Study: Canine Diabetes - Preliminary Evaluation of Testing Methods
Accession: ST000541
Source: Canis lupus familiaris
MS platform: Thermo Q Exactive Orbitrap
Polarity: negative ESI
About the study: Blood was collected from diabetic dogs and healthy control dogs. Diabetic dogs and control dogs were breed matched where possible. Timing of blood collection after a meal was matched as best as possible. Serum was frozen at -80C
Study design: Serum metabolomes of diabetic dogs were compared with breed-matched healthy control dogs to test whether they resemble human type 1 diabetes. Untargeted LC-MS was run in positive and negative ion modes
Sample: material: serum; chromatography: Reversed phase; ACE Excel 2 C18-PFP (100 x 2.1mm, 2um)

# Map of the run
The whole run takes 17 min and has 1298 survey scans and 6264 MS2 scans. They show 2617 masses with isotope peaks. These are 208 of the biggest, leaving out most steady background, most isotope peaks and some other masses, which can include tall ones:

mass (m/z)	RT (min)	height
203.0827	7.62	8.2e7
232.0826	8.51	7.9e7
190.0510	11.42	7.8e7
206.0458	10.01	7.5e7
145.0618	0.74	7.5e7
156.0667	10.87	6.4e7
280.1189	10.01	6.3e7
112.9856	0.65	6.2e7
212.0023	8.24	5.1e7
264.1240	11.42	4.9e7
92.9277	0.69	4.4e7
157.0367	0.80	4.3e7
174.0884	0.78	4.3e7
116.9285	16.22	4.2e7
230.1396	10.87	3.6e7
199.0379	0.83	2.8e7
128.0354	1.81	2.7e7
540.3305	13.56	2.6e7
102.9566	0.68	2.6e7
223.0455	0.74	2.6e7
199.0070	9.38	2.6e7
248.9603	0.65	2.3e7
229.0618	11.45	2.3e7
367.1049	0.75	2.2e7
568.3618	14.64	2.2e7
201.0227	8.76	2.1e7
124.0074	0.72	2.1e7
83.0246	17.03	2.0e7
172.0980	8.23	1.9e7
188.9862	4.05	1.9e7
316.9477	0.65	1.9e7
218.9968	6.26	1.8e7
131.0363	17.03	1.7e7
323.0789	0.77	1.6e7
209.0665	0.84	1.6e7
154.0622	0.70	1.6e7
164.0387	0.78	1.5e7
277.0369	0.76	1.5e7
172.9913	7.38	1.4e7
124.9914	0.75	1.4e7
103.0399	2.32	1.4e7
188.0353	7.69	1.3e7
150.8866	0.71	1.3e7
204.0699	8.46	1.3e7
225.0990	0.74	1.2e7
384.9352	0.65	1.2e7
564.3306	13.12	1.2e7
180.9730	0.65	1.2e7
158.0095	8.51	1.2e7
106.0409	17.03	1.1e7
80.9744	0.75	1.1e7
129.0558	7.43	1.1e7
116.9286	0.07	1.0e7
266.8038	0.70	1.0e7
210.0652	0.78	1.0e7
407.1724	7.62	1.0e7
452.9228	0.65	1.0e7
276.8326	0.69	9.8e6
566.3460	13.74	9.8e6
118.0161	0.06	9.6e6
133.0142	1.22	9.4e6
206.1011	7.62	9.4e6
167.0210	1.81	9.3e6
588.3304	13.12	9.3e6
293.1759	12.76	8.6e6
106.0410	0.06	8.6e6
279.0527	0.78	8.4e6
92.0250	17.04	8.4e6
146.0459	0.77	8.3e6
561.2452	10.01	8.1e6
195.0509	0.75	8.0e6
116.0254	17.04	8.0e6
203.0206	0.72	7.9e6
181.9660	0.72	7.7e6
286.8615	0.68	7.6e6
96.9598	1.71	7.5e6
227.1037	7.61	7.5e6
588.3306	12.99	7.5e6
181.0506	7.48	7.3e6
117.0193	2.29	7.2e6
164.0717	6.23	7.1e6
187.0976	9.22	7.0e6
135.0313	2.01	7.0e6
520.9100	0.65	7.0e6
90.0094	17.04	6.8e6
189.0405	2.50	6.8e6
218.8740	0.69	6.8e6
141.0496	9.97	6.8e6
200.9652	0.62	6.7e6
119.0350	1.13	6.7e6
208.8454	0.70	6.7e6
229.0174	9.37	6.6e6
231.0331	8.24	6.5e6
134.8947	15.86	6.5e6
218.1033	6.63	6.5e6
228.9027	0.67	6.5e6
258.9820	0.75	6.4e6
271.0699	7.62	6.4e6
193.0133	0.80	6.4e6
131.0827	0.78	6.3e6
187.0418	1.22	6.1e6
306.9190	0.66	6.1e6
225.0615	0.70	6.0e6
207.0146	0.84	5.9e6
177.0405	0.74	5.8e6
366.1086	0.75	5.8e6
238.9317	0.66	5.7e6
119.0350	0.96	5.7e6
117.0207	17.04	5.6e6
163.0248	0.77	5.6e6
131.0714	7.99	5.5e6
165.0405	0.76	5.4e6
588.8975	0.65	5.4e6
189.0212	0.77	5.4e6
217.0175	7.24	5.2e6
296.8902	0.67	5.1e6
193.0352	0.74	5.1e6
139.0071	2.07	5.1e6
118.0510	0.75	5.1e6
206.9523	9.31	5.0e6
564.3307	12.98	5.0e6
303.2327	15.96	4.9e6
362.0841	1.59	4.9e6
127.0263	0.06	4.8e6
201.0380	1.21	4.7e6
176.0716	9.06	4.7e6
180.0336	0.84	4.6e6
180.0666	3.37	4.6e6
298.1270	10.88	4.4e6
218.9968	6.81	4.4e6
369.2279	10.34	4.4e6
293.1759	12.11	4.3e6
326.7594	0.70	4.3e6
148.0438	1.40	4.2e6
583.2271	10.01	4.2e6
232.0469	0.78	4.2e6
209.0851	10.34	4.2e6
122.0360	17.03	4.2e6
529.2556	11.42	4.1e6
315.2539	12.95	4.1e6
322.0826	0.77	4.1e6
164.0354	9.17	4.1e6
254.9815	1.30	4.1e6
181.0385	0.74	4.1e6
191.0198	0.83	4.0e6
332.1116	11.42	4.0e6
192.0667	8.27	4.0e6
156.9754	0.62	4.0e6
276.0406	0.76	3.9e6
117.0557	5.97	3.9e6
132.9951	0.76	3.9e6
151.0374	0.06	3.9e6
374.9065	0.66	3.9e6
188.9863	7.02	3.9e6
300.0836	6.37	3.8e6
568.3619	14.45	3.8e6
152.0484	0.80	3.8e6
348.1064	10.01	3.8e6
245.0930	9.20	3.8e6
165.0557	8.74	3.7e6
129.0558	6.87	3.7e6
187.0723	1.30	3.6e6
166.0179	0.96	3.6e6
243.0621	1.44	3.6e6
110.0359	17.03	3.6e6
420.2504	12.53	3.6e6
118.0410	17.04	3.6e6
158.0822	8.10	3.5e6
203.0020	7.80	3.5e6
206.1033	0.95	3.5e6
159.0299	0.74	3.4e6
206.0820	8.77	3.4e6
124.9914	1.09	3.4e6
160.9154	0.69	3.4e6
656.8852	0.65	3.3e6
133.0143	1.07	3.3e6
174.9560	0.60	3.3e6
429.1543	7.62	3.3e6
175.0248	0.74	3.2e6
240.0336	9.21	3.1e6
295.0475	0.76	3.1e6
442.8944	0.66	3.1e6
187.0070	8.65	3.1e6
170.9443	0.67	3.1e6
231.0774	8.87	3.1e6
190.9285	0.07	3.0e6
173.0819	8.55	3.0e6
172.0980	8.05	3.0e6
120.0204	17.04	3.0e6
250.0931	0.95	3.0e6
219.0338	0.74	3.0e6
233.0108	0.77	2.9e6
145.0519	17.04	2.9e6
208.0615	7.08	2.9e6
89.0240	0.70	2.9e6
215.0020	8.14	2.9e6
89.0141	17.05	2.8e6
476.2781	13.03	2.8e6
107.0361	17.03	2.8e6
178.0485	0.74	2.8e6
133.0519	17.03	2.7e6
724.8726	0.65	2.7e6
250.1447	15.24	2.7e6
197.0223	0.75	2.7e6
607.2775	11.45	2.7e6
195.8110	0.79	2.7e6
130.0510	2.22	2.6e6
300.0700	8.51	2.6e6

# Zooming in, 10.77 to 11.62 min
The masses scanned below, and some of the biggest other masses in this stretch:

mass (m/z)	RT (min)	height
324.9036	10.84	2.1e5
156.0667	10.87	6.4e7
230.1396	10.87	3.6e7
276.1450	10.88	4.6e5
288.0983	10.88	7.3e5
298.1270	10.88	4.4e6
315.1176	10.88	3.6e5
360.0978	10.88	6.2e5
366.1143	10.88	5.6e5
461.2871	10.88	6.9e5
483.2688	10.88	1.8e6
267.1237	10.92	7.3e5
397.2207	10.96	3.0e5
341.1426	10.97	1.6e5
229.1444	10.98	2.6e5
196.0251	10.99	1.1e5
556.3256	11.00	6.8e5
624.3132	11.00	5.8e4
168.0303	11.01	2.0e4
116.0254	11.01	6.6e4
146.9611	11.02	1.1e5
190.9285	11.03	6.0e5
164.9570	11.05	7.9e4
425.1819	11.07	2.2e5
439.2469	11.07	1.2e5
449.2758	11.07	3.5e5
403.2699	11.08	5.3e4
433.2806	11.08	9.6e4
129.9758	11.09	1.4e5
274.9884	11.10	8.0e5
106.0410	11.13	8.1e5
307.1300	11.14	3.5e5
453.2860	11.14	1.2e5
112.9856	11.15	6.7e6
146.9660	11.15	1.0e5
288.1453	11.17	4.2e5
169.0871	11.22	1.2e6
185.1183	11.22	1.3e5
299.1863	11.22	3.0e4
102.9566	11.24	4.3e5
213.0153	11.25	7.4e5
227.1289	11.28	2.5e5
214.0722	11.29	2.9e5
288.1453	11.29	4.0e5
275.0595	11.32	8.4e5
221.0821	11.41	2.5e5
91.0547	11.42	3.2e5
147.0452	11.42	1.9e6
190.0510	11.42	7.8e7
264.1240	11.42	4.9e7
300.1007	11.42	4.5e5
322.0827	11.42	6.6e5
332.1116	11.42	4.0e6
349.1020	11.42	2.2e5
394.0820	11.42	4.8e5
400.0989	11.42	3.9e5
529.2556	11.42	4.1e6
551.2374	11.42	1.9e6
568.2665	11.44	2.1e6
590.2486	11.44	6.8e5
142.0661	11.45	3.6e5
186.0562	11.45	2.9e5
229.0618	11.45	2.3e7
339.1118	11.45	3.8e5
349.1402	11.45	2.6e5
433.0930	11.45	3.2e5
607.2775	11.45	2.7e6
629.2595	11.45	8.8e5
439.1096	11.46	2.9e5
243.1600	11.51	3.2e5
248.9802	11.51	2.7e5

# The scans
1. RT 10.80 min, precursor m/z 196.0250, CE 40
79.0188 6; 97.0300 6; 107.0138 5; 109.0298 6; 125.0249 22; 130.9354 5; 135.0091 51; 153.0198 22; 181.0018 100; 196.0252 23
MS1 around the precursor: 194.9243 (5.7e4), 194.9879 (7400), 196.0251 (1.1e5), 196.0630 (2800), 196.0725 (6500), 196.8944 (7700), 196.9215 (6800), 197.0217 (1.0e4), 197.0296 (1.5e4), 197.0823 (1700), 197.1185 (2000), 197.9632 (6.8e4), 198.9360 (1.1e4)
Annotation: Fragment formulas: 153.0198 C7H5O4-, 125.0249 C6H5O3-, 97.0300 C5H5O2-. Likely formula C8H7NO5 ([M-H]-, ion C8H6NO5-). Confidence 1.00.
Possible structures for C8H7NO5 [M-H]- (probability):
  5-Nitrovanillin, COc1cc(C=O)cc([N+](=O)[O-])c1O, p=0.57
  something else, p=0.43

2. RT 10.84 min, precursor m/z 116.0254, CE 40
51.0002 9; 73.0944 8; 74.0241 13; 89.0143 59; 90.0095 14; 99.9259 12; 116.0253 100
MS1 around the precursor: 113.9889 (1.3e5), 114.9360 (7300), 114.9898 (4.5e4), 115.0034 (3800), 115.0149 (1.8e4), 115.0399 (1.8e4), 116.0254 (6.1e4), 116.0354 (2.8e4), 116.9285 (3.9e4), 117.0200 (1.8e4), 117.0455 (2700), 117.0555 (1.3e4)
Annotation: Likely formula C6H3N3 ([M-H]-, ion C6H2N3-). Confidence 0.96.
Possible structures for C6H3N3 [M-H]- (probability):
  prop-1-ene-1,1,3-tricarbonitrile, N#CCC=C(C#N)C#N, p=0.10
  1H-pyrrole-3,4-dicarbonitrile, N#Cc1c[nH]cc1C#N, p=0.04
  1H-pyrrole-2,3-dicarbonitrile, N#Cc1cc[nH]c1C#N, p=0.03
  something else, p=0.83

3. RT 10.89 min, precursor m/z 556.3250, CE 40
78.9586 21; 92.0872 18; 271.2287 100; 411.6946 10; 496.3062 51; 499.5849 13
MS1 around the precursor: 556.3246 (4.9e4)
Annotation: Peaks explained: 271.2287 C16H31O3-, 78.9586 O3P-. A weak lead: LPC 16:0;O, C24H50NO8P, [M+HCOO]-. Confidence 0.81.

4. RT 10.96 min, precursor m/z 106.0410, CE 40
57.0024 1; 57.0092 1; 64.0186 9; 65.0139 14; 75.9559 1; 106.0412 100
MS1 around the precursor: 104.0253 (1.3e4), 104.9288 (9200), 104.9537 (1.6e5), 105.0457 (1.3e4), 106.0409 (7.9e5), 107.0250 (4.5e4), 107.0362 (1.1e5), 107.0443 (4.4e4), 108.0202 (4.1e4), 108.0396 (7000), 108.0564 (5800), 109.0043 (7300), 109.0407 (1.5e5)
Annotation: Fragments: 65.0139 C3HN2-, 64.0186 C4H2N-. Likely formula C5H5N3 ([M-H]-, ion C5H4N3-). Confidence 0.95.

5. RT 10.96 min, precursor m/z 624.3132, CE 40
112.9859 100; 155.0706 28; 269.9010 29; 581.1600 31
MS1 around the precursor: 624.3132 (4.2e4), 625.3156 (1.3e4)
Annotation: Appears at about the same time as scan 3, and together they fit one molecule, C24H50NO8P, as [M+HCOO]- there and [M+HCOO+HCOONa]- here. So this ion is probably C26H52NNaO12P-.

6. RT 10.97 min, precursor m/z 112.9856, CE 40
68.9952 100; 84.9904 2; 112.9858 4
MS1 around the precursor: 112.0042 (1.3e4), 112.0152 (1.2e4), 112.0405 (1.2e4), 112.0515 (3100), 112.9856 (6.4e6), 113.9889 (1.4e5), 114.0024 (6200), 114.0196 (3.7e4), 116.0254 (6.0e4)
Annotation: Neutral losses: CO2 to 68.9952. Likely Trifluoroacetic acid, O=C(O)C(F)(F)F (C2HF3O2, [M-H]-). Confidence 0.81.
Possible structures for C2HF3O2 [M-H]- (probability):
  Trifluoroacetic acid, O=C(O)C(F)(F)F, p=0.81
  something else, p=0.19

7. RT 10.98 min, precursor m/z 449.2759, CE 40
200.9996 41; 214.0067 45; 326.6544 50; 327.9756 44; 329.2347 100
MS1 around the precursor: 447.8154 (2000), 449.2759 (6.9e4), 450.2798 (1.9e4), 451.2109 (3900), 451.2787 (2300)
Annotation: Tentative composition C22H41O9-. This scan alone may not settle the call. Much of the strong signal is not assigned to this ion.

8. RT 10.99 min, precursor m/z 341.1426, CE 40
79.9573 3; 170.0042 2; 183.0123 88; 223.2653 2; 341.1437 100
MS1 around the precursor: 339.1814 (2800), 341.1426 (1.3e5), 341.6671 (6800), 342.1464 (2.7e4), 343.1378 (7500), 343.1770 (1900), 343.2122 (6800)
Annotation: Likely formula C17H26O5S ([M-H]-, ion C17H25O5S-). Confidence 0.89.
Possible structures for C17H26O5S [M-H]- (probability):
  11-(4-sulfophenyl)undecanoic acid, O=C(O)CCCCCCCCCCc1ccc(S(=O)(=O)O)cc1 (in silico), p=0.15
  9-(4-sulfophenyl)undecanoic acid, CCC(CCCCCCCC(=O)O)c1ccc(S(=O)(=O)O)cc1, p=0.10
  10-(4-sulfophenyl)undecanoic acid, CC(CCCCCCCCC(=O)O)c1ccc(S(=O)(=O)O)cc1, p=0.03
  something else, p=0.72

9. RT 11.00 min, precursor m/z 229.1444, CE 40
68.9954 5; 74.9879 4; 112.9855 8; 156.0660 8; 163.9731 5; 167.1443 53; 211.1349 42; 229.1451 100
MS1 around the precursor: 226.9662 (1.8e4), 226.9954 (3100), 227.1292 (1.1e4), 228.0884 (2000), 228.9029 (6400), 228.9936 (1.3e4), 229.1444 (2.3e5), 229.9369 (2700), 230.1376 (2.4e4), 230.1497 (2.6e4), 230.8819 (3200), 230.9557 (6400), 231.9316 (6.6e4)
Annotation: Neutral losses: H2O to 211.1349. Tentatively Dodecanedioic acid, O=C(O)CCCCCCCCCCC(=O)O or a related isomer (C12H22O4, [M-H]-). Confidence 0.52. Class: Fatty Acyls.

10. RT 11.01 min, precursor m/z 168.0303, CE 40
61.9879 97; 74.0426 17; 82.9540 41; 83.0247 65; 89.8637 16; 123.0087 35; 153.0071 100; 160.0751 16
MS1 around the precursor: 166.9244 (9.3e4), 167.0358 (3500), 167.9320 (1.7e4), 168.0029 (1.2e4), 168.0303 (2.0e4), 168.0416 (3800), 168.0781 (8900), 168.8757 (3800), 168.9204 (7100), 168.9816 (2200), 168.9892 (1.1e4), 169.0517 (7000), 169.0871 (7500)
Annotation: Neutral losses: CH3NO to 123.0087. Tentative composition C7H6NO4-. This scan alone may not settle the call. Confidence 0.76. The spectrum may be mixed.

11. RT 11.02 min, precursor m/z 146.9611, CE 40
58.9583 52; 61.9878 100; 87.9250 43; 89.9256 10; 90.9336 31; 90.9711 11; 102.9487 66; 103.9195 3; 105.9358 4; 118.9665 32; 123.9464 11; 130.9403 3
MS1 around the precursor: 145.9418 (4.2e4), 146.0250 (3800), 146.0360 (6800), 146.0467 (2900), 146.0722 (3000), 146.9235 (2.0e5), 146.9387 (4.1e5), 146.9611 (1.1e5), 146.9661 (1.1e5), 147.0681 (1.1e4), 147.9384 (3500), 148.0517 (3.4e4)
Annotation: Reads as inorganic or metal-containing ion. Confidence 0.80. The spectrum may be mixed.

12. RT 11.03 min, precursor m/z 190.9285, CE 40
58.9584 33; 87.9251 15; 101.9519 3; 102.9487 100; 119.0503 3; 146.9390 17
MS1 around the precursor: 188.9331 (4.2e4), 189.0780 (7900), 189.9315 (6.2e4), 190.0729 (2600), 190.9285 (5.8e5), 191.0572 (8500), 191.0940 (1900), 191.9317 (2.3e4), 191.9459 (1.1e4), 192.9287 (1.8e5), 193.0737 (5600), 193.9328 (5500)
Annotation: Reads as inorganic or metal-containing ion. Confidence 0.80.

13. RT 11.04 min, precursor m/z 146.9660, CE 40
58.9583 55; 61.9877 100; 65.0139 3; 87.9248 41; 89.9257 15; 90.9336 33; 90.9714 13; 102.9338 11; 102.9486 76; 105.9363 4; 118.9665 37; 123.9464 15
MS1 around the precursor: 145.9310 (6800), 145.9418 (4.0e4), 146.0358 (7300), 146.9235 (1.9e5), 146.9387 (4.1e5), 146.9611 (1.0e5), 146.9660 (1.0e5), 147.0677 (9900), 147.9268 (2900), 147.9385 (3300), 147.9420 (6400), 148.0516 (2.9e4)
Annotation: Reads as inorganic or metal-containing ion. Confidence 0.80. The spectrum may be mixed.

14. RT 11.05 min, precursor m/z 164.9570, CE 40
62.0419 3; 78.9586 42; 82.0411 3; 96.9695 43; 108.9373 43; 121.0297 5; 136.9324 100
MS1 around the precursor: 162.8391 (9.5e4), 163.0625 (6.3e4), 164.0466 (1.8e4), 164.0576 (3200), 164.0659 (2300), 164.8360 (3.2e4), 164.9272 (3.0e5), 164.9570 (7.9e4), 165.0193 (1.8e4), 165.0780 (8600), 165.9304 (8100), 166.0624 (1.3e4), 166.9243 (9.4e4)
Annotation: Reads as inorganic or metal-containing ion. Confidence 0.80. The spectrum may be mixed.

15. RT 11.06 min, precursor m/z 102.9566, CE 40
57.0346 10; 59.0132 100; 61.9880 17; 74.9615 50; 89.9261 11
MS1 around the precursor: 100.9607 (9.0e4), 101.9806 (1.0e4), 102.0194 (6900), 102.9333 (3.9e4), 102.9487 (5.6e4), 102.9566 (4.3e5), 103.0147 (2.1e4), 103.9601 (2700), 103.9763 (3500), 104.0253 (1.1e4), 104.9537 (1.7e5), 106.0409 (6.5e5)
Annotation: Neutral losses: CO to 74.9615. No confident formula. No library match.

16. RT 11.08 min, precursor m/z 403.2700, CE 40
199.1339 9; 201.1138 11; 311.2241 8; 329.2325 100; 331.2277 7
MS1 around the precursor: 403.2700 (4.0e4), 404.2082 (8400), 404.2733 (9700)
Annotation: Elutes with scan 7, and together they fit one molecule, C21H40O7, as [M+HCOO]- there and [M-H]- here. So this ion is probably C21H39O7-.

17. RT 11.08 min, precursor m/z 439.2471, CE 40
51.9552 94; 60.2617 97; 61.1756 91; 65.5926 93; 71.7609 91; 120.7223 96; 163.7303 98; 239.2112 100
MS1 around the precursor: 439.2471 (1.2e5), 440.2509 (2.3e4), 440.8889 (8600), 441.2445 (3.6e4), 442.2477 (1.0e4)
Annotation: Appears at about the same time as scan 7, and together they fit one molecule, C21H40O7, as [M+HCOO]- there and [M+Cl]- here. That would make the ion C21H40ClO7-.

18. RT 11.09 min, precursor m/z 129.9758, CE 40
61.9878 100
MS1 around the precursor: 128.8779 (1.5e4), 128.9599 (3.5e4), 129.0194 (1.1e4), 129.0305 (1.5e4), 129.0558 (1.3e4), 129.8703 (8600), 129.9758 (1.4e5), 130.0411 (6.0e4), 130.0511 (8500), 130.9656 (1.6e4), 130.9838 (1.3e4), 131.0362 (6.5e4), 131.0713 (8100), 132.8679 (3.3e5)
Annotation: Reads as inorganic or metal-containing ion. Confidence 0.65.

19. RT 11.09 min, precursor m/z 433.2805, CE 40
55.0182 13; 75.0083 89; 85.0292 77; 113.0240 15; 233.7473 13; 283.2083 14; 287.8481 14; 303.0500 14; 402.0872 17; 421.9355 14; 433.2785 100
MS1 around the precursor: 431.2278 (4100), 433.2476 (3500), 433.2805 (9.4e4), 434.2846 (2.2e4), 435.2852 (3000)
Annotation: Tentative composition C22H41O8-. Confidence 0.51.

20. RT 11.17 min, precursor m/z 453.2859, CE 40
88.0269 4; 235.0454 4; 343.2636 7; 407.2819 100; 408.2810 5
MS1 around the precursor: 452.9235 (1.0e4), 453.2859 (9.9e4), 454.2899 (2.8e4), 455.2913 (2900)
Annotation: The ion is C25H41O7-.

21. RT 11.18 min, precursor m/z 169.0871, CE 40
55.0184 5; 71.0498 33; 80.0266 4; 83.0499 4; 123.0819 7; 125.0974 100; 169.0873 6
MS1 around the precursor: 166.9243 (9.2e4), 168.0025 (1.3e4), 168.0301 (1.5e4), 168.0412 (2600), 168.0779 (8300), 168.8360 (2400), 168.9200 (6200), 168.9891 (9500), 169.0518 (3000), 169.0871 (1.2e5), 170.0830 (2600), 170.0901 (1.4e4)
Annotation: The ion is C9H13O3-. This ion alone may not settle the call. Confidence 0.98.

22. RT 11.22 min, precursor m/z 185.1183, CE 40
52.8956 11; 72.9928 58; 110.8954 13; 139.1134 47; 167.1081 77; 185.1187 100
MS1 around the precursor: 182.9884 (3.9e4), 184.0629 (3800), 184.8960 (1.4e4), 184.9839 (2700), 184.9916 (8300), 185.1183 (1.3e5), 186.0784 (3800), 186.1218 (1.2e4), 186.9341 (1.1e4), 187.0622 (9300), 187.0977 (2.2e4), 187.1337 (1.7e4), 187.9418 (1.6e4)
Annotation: Assigned product ions: 167.1081 C10H15O2-, 72.9928 C2HO3-. The ion is C10H17O3-. Confidence 1.00.

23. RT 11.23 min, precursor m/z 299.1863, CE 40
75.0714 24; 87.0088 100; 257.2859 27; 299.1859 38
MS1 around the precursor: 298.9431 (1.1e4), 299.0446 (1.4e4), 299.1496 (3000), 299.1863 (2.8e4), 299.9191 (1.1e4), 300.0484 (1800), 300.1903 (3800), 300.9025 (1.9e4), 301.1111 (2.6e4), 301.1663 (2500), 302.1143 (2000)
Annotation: The ion is C16H27O5-. Confidence 0.95.

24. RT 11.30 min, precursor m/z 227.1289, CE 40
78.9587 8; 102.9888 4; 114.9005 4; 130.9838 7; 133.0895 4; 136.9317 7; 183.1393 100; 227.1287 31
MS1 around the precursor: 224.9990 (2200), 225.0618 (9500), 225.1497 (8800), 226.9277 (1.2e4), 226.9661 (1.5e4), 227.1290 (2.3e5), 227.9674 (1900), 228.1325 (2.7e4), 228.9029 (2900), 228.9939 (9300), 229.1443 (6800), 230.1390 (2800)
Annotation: Likely formula C12H20O4 ([M-H]-, ion C12H19O4-). Confidence 0.99.

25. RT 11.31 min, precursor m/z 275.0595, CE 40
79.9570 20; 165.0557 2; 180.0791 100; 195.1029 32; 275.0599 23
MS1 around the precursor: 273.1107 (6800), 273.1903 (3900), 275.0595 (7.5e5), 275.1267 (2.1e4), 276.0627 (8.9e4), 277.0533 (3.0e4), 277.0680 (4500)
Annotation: Likely formula C11H16O6S ([M-H]-, ion C11H15O6S-). Confidence 1.00.

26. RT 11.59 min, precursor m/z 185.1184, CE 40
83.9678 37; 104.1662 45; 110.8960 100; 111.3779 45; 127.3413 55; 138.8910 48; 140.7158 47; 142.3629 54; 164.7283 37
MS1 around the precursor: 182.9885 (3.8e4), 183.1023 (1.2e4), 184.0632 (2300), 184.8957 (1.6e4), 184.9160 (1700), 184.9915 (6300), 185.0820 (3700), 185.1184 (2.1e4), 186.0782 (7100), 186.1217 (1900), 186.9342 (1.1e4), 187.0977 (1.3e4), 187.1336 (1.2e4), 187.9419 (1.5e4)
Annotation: The ion is C10H17O3-. Much of the strong signal is not assigned to this ion. The spectrum may be mixed.

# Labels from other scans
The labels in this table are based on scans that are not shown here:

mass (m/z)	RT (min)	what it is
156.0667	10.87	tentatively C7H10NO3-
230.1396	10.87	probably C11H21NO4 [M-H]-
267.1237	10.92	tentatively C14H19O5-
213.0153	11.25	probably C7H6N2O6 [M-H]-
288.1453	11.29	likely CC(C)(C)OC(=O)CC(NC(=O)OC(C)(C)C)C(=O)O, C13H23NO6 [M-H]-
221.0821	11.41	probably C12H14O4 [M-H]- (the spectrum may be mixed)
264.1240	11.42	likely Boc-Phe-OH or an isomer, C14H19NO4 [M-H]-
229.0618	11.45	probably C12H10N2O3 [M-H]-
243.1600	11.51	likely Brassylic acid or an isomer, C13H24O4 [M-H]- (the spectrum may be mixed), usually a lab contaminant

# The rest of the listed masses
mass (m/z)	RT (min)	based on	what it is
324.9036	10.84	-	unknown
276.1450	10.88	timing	probably [M+HCOO]- of the molecule that gives 230.1396 (C11H21NO4)
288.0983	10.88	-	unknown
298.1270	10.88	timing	probably [M-H+HCOONa]- of the molecule that gives 230.1396 (C11H21NO4)
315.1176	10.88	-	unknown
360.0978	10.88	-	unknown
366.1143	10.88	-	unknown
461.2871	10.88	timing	probably [2M-H]- of the molecule that gives 230.1396 (C11H21NO4)
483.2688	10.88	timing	probably [2M+Na-2H]- of the molecule that gives 230.1396 (C11H21NO4)
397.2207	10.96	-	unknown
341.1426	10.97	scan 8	probably C17H26O5S [M-H]-
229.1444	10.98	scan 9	tentatively Dodecanedioic acid or an isomer, C12H22O4 [M-H]-
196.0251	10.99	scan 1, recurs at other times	probably C8H7NO5 [M-H]- (perhaps background, or a peak's tail)
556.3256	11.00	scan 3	tentatively LPC 16:0;O, C24H50NO8P [M+HCOO]-
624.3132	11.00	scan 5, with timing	probably [M+HCOO+HCOONa]- of the molecule that gives 556.3256 (tentatively LPC 16:0;O)
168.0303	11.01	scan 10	tentatively C7H6NO4- (the spectrum may be mixed)
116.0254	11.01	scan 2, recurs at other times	probably C6H3N3 [M-H]- (perhaps background, or a peak's tail)
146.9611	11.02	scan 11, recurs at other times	probably an inorganic or metal-containing ion (perhaps background, or a peak's tail)
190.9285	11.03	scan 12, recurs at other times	probably an inorganic or metal-containing ion (perhaps background, or a peak's tail)
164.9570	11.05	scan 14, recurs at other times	probably an inorganic or metal-containing ion (perhaps background, or a peak's tail)
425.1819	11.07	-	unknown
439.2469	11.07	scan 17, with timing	probably [M+Cl]- of the molecule that gives 449.2758 (tentatively C21H40O7)
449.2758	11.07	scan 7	tentatively C22H41O9- (the spectrum may be mixed), which with 403.2699 and 439.2469 fits [M+HCOO]- of C21H40O7
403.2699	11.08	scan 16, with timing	probably [M-H]- of the molecule that gives 449.2758 (tentatively C21H40O7)
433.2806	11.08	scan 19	tentatively C22H41O8-
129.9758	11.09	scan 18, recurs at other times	probably an inorganic or metal-containing ion (perhaps background, or a peak's tail)
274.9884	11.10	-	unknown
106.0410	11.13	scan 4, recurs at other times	probably C5H5N3 [M-H]- (perhaps background, or a peak's tail)
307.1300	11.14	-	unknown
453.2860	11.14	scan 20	probably C25H41O7-
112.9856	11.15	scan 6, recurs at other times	likely Trifluoroacetic acid, C2HF3O2 [M-H]-, usually a lab contaminant (perhaps background, or a peak's tail)
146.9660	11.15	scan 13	probably an inorganic or metal-containing ion
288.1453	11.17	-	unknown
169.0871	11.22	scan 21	probably C9H13O3-
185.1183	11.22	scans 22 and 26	C10H17O3-
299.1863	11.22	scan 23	C16H27O5-
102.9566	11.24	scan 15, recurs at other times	unknown (perhaps background, or a peak's tail)
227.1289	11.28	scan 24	probably C12H20O4 [M-H]-
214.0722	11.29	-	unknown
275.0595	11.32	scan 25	probably C11H16O6S [M-H]-
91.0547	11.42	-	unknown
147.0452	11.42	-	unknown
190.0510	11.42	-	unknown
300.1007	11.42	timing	probably [M+Cl]- of the molecule that gives 264.1240 (likely Boc-Phe-OH or an isomer)
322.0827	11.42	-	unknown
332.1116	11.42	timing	probably [M-H+HCOONa]- of the molecule that gives 264.1240 (likely Boc-Phe-OH or an isomer)
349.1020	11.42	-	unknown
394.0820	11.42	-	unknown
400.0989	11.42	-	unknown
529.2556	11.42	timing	probably [2M-H]- of the molecule that gives 264.1240 (likely Boc-Phe-OH or an isomer)
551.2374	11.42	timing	probably [2M+Na-2H]- of the molecule that gives 264.1240 (likely Boc-Phe-OH or an isomer)
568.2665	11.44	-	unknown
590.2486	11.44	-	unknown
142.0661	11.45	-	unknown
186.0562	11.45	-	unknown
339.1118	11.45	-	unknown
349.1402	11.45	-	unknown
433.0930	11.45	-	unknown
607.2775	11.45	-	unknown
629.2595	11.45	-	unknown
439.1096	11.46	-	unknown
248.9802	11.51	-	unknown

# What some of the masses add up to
- At 10.87 min, 5 masses probably come from one molecule, C11H21NO4: 230.1396 [M-H]-, 276.1450 [M+HCOO]-, 298.1270 [M-H+HCOONa]-, 461.2871 [2M-H]- and 483.2688 [2M+Na-2H]-.
- At 11.00 min, 2 masses probably come from one molecule, tentatively LPC 16:0;O (C24H50NO8P): 556.3256 [M+HCOO]- and 624.3132 [M+HCOO+HCOONa]-.
- At 11.07 min, 3 masses probably come from one molecule, C21H40O7: 449.2758 [M+HCOO]-, 403.2699 [M-H]- and 439.2469 [M+Cl]-.
- At 11.42 min, 5 masses probably come from one molecule, likely Boc-Phe-OH or an isomer (C14H19NO4): 264.1240 [M-H]-, 300.1007 [M+Cl]-, 332.1116 [M-H+HCOONa]-, 529.2556 [2M-H]- and 551.2374 [2M+Na-2H]-.